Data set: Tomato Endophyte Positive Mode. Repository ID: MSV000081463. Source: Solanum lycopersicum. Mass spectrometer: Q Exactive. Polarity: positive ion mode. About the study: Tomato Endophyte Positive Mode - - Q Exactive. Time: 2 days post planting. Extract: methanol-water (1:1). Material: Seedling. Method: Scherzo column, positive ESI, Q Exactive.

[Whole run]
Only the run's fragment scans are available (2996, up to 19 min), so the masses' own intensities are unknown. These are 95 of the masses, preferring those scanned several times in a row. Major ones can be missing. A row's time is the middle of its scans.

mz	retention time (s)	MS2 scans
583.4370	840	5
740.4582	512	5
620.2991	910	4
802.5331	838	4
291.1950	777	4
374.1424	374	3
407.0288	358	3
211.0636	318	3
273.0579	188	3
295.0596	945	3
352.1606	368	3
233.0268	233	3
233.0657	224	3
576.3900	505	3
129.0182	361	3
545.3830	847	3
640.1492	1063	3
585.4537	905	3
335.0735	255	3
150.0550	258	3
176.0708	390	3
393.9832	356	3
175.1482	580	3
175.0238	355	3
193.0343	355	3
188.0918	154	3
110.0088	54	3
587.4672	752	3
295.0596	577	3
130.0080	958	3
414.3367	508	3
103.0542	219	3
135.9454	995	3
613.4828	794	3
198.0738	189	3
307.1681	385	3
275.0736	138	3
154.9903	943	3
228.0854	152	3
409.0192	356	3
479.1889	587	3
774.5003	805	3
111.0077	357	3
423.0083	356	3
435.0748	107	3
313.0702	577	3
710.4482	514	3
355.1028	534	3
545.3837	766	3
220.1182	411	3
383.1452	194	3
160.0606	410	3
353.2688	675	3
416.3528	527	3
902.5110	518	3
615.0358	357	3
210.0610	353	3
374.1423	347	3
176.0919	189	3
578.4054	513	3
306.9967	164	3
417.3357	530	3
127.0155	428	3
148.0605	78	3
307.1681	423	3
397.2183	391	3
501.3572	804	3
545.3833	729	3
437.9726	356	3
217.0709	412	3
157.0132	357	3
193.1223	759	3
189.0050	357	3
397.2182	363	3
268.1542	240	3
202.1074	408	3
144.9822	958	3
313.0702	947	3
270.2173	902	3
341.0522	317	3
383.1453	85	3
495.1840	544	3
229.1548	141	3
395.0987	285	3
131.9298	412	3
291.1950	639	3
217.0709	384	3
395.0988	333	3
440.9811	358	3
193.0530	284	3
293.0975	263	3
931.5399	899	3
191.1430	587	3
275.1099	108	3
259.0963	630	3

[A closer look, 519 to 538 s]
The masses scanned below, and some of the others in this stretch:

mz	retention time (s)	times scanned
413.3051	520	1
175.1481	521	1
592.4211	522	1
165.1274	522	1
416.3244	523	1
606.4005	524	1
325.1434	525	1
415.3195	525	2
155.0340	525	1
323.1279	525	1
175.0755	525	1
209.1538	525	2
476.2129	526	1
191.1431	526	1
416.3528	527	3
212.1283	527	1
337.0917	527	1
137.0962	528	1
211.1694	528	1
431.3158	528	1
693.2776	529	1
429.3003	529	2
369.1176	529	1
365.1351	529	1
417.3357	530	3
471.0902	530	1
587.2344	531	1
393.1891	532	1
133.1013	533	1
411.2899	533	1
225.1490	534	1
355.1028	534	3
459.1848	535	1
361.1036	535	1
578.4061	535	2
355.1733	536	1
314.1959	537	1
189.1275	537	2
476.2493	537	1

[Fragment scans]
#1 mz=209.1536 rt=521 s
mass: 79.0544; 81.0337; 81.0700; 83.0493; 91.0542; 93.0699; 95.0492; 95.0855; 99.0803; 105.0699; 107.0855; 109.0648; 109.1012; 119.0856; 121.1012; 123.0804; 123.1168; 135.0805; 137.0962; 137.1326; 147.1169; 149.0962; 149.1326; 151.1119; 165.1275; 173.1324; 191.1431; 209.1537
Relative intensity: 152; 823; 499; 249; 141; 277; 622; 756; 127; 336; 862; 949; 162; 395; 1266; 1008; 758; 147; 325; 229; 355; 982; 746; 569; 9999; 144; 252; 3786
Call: Composition C13H21O2+; not identified further. Possibly formed in the source. Estimated probability 1.00.
Peak formulas, by exact mass:
- 81.0337 C5H5O+
- 81.0700 C6H9+
- 95.0492 C6H7O+
- 95.0855 C7H11+
- 107.0855 C8H11+
- 109.0648 C7H9O+
- 121.1012 C9H13+
- 123.0804 C8H11O+
- 123.1168 C9H15+
- 149.0962 C10H13O+
- 149.1326 C11H17+
- 151.1119 C10H15O+
- 165.1275 C11H17O+
- 209.1537 precursor

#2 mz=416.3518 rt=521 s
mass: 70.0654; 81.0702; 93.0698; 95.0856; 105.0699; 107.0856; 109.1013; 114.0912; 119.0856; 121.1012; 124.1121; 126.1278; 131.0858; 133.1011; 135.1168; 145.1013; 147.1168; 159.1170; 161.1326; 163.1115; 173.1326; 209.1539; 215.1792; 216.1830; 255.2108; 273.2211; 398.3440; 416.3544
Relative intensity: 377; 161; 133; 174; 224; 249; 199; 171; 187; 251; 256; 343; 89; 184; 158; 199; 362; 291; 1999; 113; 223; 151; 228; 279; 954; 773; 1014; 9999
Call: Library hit: Tomatidine; C27H45NO2; [M+H]+; CC12CCC3C(CCC4CC(O)CCC43C)C1CC1OC3(CCC(C)CN3)C(C)C12.
Peak formulas, by exact mass:
- 70.0654 C4H8N+
- 81.0702 C6H9+
- 93.0698 C7H9+
- 95.0856 C7H11+
- 105.0699 C8H9+
- 107.0856 C8H11+
- 109.1013 C8H13+
- 114.0912 C6H12NO+
- 119.0856 C9H11+
- 121.1012 C9H13+
- 124.1121 C8H14N+
- 126.1278 C8H16N+
- 131.0858 C10H11+
- 133.1011 C10H13+
- 135.1168 C10H15+
- 145.1013 C11H13+
- 147.1168 C11H15+
- 159.1170 C12H15+
- 161.1326 C12H17+
- 163.1115 C11H15O+
- 173.1326 C13H17+
- 215.1792 C16H23+
- 255.2108 C19H27+
- 273.2211 C19H29O+
- 416.3544 precursor

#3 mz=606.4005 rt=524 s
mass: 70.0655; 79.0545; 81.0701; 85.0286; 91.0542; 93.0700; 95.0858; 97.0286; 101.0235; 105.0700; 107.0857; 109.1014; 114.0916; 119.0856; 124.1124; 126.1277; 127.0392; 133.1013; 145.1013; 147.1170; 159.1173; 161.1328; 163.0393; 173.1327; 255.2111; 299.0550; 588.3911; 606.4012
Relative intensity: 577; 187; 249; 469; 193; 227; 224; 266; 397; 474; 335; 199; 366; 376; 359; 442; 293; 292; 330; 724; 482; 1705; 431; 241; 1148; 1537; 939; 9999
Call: Composition C34H56NO8+; not identified further. Estimated probability 0.93. Likely class: Steroids and steroid derivatives.
Peak formulas, by exact mass:
- 70.0655 C4H8N+
- 79.0545 C6H7+
- 81.0701 C6H9+
- 85.0286 C4H5O2+
- 91.0542 C7H7+
- 93.0700 C7H9+
- 95.0858 C7H11+
- 97.0286 C5H5O2+
- 101.0235 C4H5O3+
- 105.0700 C8H9+
- 107.0857 C8H11+
- 109.1014 C8H13+
- 114.0916 C6H12NO+
- 119.0856 C9H11+
- 124.1124 C8H14N+
- 126.1277 C8H16N+
- 127.0392 C6H7O3+
- 133.1013 C10H13+
- 145.1013 C11H13+
- 147.1170 C11H15+
- 159.1173 C12H15+
- 161.1328 C12H17+
- 163.0393 C9H7O3+
- 173.1327 C13H17+
- 255.2111 C19H27+
- 299.0550 C16H11O6+
- 588.3911 C34H54NO7+
- 606.4012 precursor

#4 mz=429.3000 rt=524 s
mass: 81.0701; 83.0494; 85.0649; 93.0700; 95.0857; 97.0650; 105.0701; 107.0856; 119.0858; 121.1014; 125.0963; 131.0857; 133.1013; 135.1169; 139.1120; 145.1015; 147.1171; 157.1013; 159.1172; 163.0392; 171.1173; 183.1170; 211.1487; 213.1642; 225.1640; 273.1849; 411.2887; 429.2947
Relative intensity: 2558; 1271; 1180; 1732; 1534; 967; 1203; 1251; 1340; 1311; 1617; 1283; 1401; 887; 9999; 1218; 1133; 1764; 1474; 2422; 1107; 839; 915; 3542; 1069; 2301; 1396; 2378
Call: Composition C27H41O4+; not identified further. Estimated probability 1.00.
Peak formulas, by exact mass:
- 81.0701 C6H9+
- 83.0494 C5H7O+
- 85.0649 C5H9O+
- 93.0700 C7H9+
- 95.0857 C7H11+
- 97.0650 C6H9O+
- 105.0701 C8H9+
- 107.0856 C8H11+
- 119.0858 C9H11+
- 121.1014 C9H13+
- 125.0963 C8H13O+
- 131.0857 C10H11+
- 133.1013 C10H13+
- 135.1169 C10H15+
- 139.1120 C9H15O+
- 145.1015 C11H13+
- 147.1171 C11H15+
- 157.1013 C12H13+
- 159.1172 C12H15+
- 163.0392 C9H7O3+
- 171.1173 C13H15+
- 183.1170 C14H15+
- 211.1487 C16H19+
- 213.1642 C16H21+
- 225.1640 C17H21+
- 273.1849 C18H25O2+
- 411.2887 C27H39O3+

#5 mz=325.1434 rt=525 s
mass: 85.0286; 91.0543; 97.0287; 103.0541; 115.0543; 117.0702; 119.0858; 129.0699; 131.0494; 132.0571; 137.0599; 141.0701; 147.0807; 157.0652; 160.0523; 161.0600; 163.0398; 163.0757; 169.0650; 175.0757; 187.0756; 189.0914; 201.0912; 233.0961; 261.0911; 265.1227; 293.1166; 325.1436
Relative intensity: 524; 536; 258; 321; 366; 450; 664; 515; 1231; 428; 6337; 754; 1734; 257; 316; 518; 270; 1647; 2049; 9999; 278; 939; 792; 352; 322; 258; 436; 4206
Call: Composition C20H21O4+; not identified further. Estimated probability 0.99.
Peak formulas, by exact mass:
- 85.0286 C4H5O2+
- 91.0543 C7H7+
- 117.0702 C9H9+
- 119.0858 C9H11+
- 129.0699 C10H9+
- 131.0494 C9H7O+
- 137.0599 C8H9O2+
- 141.0701 C11H9+
- 147.0807 C10H11O+
- 161.0600 C10H9O2+
- 163.0757 C10H11O2+
- 169.0650 C12H9O+
- 175.0757 C11H11O2+
- 189.0914 C12H13O2+
- 201.0912 C13H13O2+
- 293.1166 C19H17O3+
- 325.1436 precursor

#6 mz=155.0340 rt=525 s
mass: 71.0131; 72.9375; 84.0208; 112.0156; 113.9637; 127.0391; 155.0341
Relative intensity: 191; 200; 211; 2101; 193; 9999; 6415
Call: C7H7O4+; most likely C7H6O4 as [M+H]+. No structure assigned. Estimated probability 0.88.
Possible structures for C7H6O4 [M+H]+ (probability):
- 3-methoxy-4-oxopyran-2-carbaldehyde, COc1c(C=O)occc1=O (0.22)
- not listed (0.78)
Peak formulas, by exact mass:
- 112.0156 C5H4O3+•
- 127.0391 C6H7O3+
- 155.0341 precursor

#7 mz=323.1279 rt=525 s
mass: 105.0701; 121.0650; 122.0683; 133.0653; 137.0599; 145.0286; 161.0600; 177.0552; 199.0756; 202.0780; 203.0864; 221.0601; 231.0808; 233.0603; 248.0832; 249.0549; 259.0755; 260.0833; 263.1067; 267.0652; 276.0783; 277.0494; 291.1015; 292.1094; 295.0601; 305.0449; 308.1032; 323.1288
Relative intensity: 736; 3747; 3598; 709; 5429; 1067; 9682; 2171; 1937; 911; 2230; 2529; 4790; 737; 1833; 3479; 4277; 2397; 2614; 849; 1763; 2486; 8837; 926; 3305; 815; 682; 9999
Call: Composition C20H19O4+; not identified further. Estimated probability 1.00.
Peak formulas, by exact mass:
- 105.0701 C8H9+
- 121.0650 C8H9O+
- 133.0653 C9H9O+
- 137.0599 C8H9O2+
- 145.0286 C9H5O2+
- 161.0600 C10H9O2+
- 177.0552 C10H9O3+
- 199.0756 C13H11O2+
- 203.0864 C16H11+
- 221.0601 C15H9O2+
- 231.0808 C17H11O+
- 233.0603 C16H9O2+
- 248.0832 C17H12O2+•
- 249.0549 C16H9O3+
- 259.0755 C18H11O2+
- 260.0833 C18H12O2+•
- 263.1067 C18H15O2+
- 267.0652 C16H11O4+
- 276.0783 C18H12O3+•
- 291.1015 C19H15O3+
- 323.1288 precursor

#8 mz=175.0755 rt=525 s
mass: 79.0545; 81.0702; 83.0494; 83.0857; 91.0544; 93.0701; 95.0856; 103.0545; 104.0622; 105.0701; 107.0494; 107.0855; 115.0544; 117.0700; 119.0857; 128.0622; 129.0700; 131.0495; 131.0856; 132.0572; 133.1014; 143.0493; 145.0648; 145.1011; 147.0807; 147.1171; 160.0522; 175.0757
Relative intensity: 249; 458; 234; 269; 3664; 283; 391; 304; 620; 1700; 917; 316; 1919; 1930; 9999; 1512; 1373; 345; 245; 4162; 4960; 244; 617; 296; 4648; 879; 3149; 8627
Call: Composition C11H11O2+; not identified further. Estimated probability 1.00.
Peak formulas, by exact mass:
- 91.0544 C7H7+
- 105.0701 C8H9+
- 107.0494 C7H7O+
- 115.0544 C9H7+
- 117.0700 C9H9+
- 119.0857 C9H11+
- 128.0622 C10H8+•
- 129.0700 C10H9+
- 132.0572 C9H8O+•
- 145.0648 C10H9O+
- 147.0807 C10H11O+
- 160.0522 C10H8O2+•
- 175.0757 precursor

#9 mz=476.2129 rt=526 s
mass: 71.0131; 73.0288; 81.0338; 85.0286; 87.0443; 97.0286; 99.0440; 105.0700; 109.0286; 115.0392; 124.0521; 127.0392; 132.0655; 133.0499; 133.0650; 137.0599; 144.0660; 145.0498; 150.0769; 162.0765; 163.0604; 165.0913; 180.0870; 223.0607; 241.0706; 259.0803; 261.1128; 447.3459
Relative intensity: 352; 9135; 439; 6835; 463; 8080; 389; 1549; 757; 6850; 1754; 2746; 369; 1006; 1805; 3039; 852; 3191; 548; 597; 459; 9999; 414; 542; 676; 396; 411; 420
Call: C21H34NO11+; most likely C21H30O11 as [M+NH4]+. No structure assigned. Estimated probability 0.99. Likely class: Organooxygen compounds.
Possible structures for C21H30O11 [M+NH4]+ (probability):
- Gein, C=CCc1ccc(OC2OC(COC3OCC(O)C(O)C3O)C(O)C(O)C2O)c(OC)c1 (0.44)
- not listed (0.56)
Peak formulas, by exact mass:
- 73.0288 C3H5O2+
- 81.0338 C5H5O+
- 85.0286 C4H5O2+
- 87.0443 C4H7O2+
- 97.0286 C5H5O2+
- 105.0700 C8H9+
- 109.0286 C6H5O2+
- 115.0392 C5H7O3+
- 124.0521 C7H8O2+•
- 127.0392 C6H7O3+
- 133.0499 C5H9O4+
- 133.0650 C9H9O+
- 137.0599 C8H9O2+
- 145.0498 C6H9O4+
- 150.0769 C5H12NO4+
- 162.0765 C6H12NO4+
- 163.0604 C6H11O5+
- 165.0913 C10H13O2+
- 180.0870 C6H14NO5+
- 223.0607 C11H11O5+
- 241.0706 C11H13O6+
- 261.1128 C15H17O4+

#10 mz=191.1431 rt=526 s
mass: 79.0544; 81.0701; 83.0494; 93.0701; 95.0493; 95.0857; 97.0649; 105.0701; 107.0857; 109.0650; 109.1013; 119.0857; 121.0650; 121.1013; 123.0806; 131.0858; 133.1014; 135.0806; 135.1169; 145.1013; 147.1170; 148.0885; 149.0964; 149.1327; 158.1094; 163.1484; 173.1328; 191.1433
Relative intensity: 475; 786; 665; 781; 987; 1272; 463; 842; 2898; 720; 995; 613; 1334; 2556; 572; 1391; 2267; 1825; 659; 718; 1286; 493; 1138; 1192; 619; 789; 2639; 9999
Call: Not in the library, but it fragments like b-Caryophyllene oxide (C=C1CCC2OC2(C)CCC2C1CC2(C)C) offset by -30.0470 = -C2H6. So [M+H]+ of C13H18O. The formula is firmer than the structure.
Peak formulas, by exact mass:
- 79.0544 C6H7+
- 81.0701 C6H9+
- 83.0494 C5H7O+
- 93.0701 C7H9+
- 95.0493 C6H7O+
- 95.0857 C7H11+
- 97.0649 C6H9O+
- 105.0701 C8H9+
- 107.0857 C8H11+
- 109.0650 C7H9O+
- 109.1013 C8H13+
- 119.0857 C9H11+
- 121.0650 C8H9O+
- 121.1013 C9H13+
- 123.0806 C8H11O+
- 131.0858 C10H11+
- 133.1014 C10H13+
- 135.0806 C9H11O+
- 135.1169 C10H15+
- 145.1013 C11H13+
- 147.1170 C11H15+
- 149.0964 C10H13O+
- 149.1327 C11H17+
- 163.1484 C12H19+
- 173.1328 C13H17+
- 191.1433 precursor

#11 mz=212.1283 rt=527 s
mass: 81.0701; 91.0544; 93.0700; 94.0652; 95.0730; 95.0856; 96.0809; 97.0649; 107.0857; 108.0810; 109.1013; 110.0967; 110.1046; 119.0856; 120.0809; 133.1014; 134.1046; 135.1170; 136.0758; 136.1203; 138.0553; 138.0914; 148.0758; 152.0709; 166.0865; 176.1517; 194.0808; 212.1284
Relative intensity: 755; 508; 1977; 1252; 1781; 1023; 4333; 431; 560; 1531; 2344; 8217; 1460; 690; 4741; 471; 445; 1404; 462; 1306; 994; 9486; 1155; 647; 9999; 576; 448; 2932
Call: C11H18NO3+; most likely C11H17NO3 as [M+H]+. No structure assigned. Estimated probability 0.91.
Peak formulas, by exact mass:
- 81.0701 C6H9+
- 91.0544 C7H7+
- 93.0700 C7H9+
- 94.0652 C6H8N+
- 95.0856 C7H11+
- 96.0809 C6H10N+
- 97.0649 C6H9O+
- 107.0857 C8H11+
- 108.0810 C7H10N+
- 109.1013 C8H13+
- 110.0967 C7H12N+
- 119.0856 C9H11+
- 120.0809 C8H10N+
- 133.1014 C10H13+
- 135.1170 C10H15+
- 136.0758 C8H10NO+
- 138.0553 C7H8NO2+
- 138.0914 C8H12NO+
- 148.0758 C9H10NO+
- 152.0709 C8H10NO2+
- 166.0865 C9H12NO2+
- 212.1284 precursor

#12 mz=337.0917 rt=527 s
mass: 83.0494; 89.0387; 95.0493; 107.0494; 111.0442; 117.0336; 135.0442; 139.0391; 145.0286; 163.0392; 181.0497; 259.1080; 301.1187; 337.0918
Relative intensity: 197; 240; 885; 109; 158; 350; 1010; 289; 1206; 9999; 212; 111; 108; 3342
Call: C16H17O8+; most likely C16H16O8 as [M+H]+. No structure assigned. Estimated probability 0.80. Likely class: Cinnamic acids and derivatives.
Possible structures for C16H16O8 [M+H]+ (probability):
- Dactylifric acid, O=C(C=Cc1ccc(O)c(O)c1)OC1C=C(C(=O)O)CC(O)C1O (0.14)
- 3-Caffeoylquinic acid lactone, O=C(C=Cc1ccc(O)c(O)c1)OC1CC2(O)CC(OC2=O)C1O (0.09)
- 4-o-caffeoylshikimic acid, O=C(C=Cc1ccc(O)c(O)c1)OC1C(O)C=C(C(=O)O)CC1O (0.07)
- O=C(C=Cc1ccc(O)c(O)c1)OC12CC(O)C(O)C(C1)OC2=O (0.05)
- not listed (0.65)
Peak formulas, by exact mass:
- 95.0493 C6H7O+
- 135.0442 C8H7O2+
- 145.0286 C9H5O2+
- 163.0392 C9H7O3+
- 337.0918 precursor

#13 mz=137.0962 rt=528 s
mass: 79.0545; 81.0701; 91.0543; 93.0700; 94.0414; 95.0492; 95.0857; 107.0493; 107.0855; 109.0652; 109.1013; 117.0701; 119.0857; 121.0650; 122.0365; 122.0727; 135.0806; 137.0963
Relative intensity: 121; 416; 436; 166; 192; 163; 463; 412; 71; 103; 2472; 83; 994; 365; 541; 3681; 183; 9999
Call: Composition C9H13O+; not identified further. Estimated probability 1.00.
Peak formulas, by exact mass:
- 81.0701 C6H9+
- 91.0543 C7H7+
- 93.0700 C7H9+
- 95.0492 C6H7O+
- 95.0857 C7H11+
- 107.0493 C7H7O+
- 109.1013 C8H13+
- 119.0857 C9H11+
- 121.0650 C8H9O+
- 122.0727 C8H10O+•
- 137.0963 precursor

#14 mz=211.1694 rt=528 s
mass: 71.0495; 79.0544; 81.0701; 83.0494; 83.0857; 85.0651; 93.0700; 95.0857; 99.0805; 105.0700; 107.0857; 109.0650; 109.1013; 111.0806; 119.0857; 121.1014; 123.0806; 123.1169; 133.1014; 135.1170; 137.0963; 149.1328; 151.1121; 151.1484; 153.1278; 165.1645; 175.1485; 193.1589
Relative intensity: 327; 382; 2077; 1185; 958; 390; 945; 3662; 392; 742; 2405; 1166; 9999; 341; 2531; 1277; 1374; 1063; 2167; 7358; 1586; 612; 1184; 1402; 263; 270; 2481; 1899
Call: Composition C13H23O2+; not identified further. Estimated probability 1.00.
Peak formulas, by exact mass:
- 81.0701 C6H9+
- 83.0494 C5H7O+
- 83.0857 C6H11+
- 93.0700 C7H9+
- 95.0857 C7H11+
- 105.0700 C8H9+
- 107.0857 C8H11+
- 109.0650 C7H9O+
- 109.1013 C8H13+
- 121.1014 C9H13+
- 123.0806 C8H11O+
- 123.1169 C9H15+
- 133.1014 C10H13+
- 135.1170 C10H15+
- 137.0963 C9H13O+
- 149.1328 C11H17+
- 151.1121 C10H15O+
- 151.1484 C11H19+
- 175.1485 C13H19+
- 193.1589 C13H21O+

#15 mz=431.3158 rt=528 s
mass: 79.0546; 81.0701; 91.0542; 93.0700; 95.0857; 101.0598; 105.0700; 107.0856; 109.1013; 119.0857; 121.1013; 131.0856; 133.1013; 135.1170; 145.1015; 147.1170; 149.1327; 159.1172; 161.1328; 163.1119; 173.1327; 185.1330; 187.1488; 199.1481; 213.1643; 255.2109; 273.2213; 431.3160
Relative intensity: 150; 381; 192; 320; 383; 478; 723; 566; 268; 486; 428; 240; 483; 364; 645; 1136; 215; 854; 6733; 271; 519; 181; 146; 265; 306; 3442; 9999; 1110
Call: Composition C27H43O4+; not identified further. Estimated probability 1.00. Likely class: Steroids and steroid derivatives.
Peak formulas, by exact mass:
- 101.0598 C5H9O2+
- 105.0700 C8H9+
- 107.0856 C8H11+
- 119.0857 C9H11+
- 121.1013 C9H13+
- 133.1013 C10H13+
- 145.1015 C11H13+
- 147.1170 C11H15+
- 159.1172 C12H15+
- 161.1328 C12H17+
- 173.1327 C13H17+
- 255.2109 C19H27+
- 273.2213 C19H29O+
- 431.3160 precursor

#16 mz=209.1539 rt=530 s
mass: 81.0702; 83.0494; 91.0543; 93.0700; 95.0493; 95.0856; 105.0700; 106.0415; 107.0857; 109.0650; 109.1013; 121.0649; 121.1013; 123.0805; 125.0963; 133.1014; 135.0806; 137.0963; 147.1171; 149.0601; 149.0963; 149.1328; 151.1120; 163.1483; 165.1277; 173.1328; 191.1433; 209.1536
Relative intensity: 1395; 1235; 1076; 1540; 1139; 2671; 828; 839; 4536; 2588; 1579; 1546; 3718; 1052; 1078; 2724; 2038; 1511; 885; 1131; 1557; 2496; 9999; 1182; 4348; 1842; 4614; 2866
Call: Composition C13H21O2+; not identified further. Possibly formed in the source. Estimated probability 1.00.
Peak formulas, by exact mass:
- 81.0702 C6H9+
- 83.0494 C5H7O+
- 91.0543 C7H7+
- 93.0700 C7H9+
- 95.0493 C6H7O+
- 95.0856 C7H11+
- 105.0700 C8H9+
- 107.0857 C8H11+
- 109.0650 C7H9O+
- 109.1013 C8H13+
- 121.0649 C8H9O+
- 121.1013 C9H13+
- 123.0805 C8H11O+
- 125.0963 C8H13O+
- 133.1014 C10H13+
- 135.0806 C9H11O+
- 137.0963 C9H13O+
- 147.1171 C11H15+
- 149.0963 C10H13O+
- 149.1328 C11H17+
- 151.1120 C10H15O+
- 163.1483 C12H19+
- 165.1277 C11H17O+
- 173.1328 C13H17+
- 191.1433 C13H19O+
- 209.1536 precursor

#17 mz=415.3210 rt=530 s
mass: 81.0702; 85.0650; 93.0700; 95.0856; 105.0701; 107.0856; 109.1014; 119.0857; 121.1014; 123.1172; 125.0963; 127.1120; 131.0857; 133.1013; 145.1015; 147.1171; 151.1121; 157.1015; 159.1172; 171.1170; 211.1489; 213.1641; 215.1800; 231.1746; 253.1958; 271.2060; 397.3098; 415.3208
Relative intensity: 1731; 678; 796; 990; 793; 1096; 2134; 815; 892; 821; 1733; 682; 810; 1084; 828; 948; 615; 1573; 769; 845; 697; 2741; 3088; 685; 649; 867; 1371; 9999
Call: Composition C27H43O3+; not identified further. Estimated probability 1.00.
Possible structures for C27H42O3 [M+H]+ (probability):
- CC1COC23OC4CC5C6CCC7CC(O)CCC7(C)C6CCC5(C)C4C2(C)C3C1 (0.11)
- C=C1C2C(CC3C4CCC5CC(O)CCC5(C)C4CCC32C)OC12CCC(C)CO2 (0.08)
- Pseudodiosgenin, CC1=C(CCC(C)CO)OC2CC3C4CC=C5CC(O)CCC5(C)C4CCC3(C)C12 (0.04)
- not listed (0.77)
Peak formulas, by exact mass:
- 81.0702 C6H9+
- 85.0650 C5H9O+
- 93.0700 C7H9+
- 95.0856 C7H11+
- 105.0701 C8H9+
- 107.0856 C8H11+
- 109.1014 C8H13+
- 119.0857 C9H11+
- 121.1014 C9H13+
- 123.1172 C9H15+
- 125.0963 C8H13O+
- 127.1120 C8H15O+
- 131.0857 C10H11+
- 133.1013 C10H13+
- 145.1015 C11H13+
- 147.1171 C11H15+
- 151.1121 C10H15O+
- 157.1015 C12H13+
- 159.1172 C12H15+
- 171.1170 C13H15+
- 211.1489 C16H19+
- 213.1641 C16H21+
- 215.1800 C16H23+
- 231.1746 C16H23O+
- 253.1958 C19H25+
- 271.2060 C19H27O+
- 397.3098 C27H41O2+
- 415.3208 precursor

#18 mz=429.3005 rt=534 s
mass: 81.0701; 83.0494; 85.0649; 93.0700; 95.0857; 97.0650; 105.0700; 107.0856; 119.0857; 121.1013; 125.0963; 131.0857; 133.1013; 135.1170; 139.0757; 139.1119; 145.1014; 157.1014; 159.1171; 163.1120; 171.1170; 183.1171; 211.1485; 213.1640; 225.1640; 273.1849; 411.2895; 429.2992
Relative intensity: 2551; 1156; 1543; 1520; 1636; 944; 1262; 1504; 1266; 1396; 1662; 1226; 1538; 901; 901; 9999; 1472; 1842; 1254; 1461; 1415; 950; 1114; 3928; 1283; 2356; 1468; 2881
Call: Composition C27H41O4+; not identified further. Estimated probability 1.00.
Peak formulas, by exact mass:
- 81.0701 C6H9+
- 83.0494 C5H7O+
- 85.0649 C5H9O+
- 93.0700 C7H9+
- 95.0857 C7H11+
- 97.0650 C6H9O+
- 105.0700 C8H9+
- 107.0856 C8H11+
- 119.0857 C9H11+
- 121.1013 C9H13+
- 125.0963 C8H13O+
- 131.0857 C10H11+
- 133.1013 C10H13+
- 135.1170 C10H15+
- 139.0757 C8H11O2+
- 139.1119 C9H15O+
- 145.1014 C11H13+
- 157.1014 C12H13+
- 159.1171 C12H15+
- 163.1120 C11H15O+
- 171.1170 C13H15+
- 183.1171 C14H15+
- 211.1485 C16H19+
- 213.1640 C16H21+
- 225.1640 C17H21+
- 273.1849 C18H25O2+
- 411.2895 C27H39O3+
- 429.2992 precursor

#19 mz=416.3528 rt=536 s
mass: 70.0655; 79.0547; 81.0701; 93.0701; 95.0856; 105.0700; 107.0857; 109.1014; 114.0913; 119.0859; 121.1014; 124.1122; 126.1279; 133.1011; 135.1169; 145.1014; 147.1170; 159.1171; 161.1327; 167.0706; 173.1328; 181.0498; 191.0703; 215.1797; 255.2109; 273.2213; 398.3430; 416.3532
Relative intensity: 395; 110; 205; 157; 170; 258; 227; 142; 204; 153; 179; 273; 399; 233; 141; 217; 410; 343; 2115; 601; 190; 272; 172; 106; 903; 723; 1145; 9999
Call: Tomatidine, C27H45NO2, [M+H]+, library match (level 2). SMILES C1CC(O)CC2CCC3C(CCC4(C)C3CC3OC5(CCC(C)CN5)C(C)C34)C12C.
Peak formulas, by exact mass:
- 70.0655 C4H8N+
- 79.0547 C6H7+
- 81.0701 C6H9+
- 93.0701 C7H9+
- 95.0856 C7H11+
- 105.0700 C8H9+
- 107.0857 C8H11+
- 109.1014 C8H13+
- 114.0913 C6H12NO+
- 119.0859 C9H11+
- 121.1014 C9H13+
- 124.1122 C8H14N+
- 126.1279 C8H16N+
- 133.1011 C10H13+
- 135.1169 C10H15+
- 145.1014 C11H13+
- 147.1170 C11H15+
- 159.1171 C12H15+
- 161.1327 C12H17+
- 173.1328 C13H17+
- 215.1797 C16H23+
- 255.2109 C19H27+
- 273.2213 C19H29O+
- 398.3430 C27H44NO+
- 416.3532 precursor

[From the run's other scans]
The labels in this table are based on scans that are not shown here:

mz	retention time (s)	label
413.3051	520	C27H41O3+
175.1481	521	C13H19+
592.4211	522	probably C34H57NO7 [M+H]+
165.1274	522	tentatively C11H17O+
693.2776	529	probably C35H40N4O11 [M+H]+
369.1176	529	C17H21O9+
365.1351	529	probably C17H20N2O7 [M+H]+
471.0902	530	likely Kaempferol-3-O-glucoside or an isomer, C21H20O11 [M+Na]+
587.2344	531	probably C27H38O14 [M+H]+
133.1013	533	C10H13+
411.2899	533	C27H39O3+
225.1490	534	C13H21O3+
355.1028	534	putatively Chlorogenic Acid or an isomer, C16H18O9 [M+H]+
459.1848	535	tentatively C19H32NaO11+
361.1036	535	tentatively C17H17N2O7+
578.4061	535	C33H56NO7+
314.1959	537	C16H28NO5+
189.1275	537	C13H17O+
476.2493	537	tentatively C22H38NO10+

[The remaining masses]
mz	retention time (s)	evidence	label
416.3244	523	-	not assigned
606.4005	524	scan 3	C34H56NO8+
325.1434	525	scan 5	C20H21O4+
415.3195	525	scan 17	C27H43O3+
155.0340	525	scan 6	probably C7H6O4 [M+H]+
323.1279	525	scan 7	C20H19O4+
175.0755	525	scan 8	C11H11O2+
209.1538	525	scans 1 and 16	C13H21O2+
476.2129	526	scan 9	probably C21H30O11 [M+NH4]+
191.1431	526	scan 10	probably C13H18O [M+H]+
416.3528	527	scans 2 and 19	putatively Tomatidine, C27H45NO2 [M+H]+
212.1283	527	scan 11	probably C11H17NO3 [M+H]+
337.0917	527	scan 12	probably C16H16O8 [M+H]+
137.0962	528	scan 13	C9H13O+
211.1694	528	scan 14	C13H23O2+
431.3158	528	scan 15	C27H43O4+
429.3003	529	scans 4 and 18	C27H41O4+
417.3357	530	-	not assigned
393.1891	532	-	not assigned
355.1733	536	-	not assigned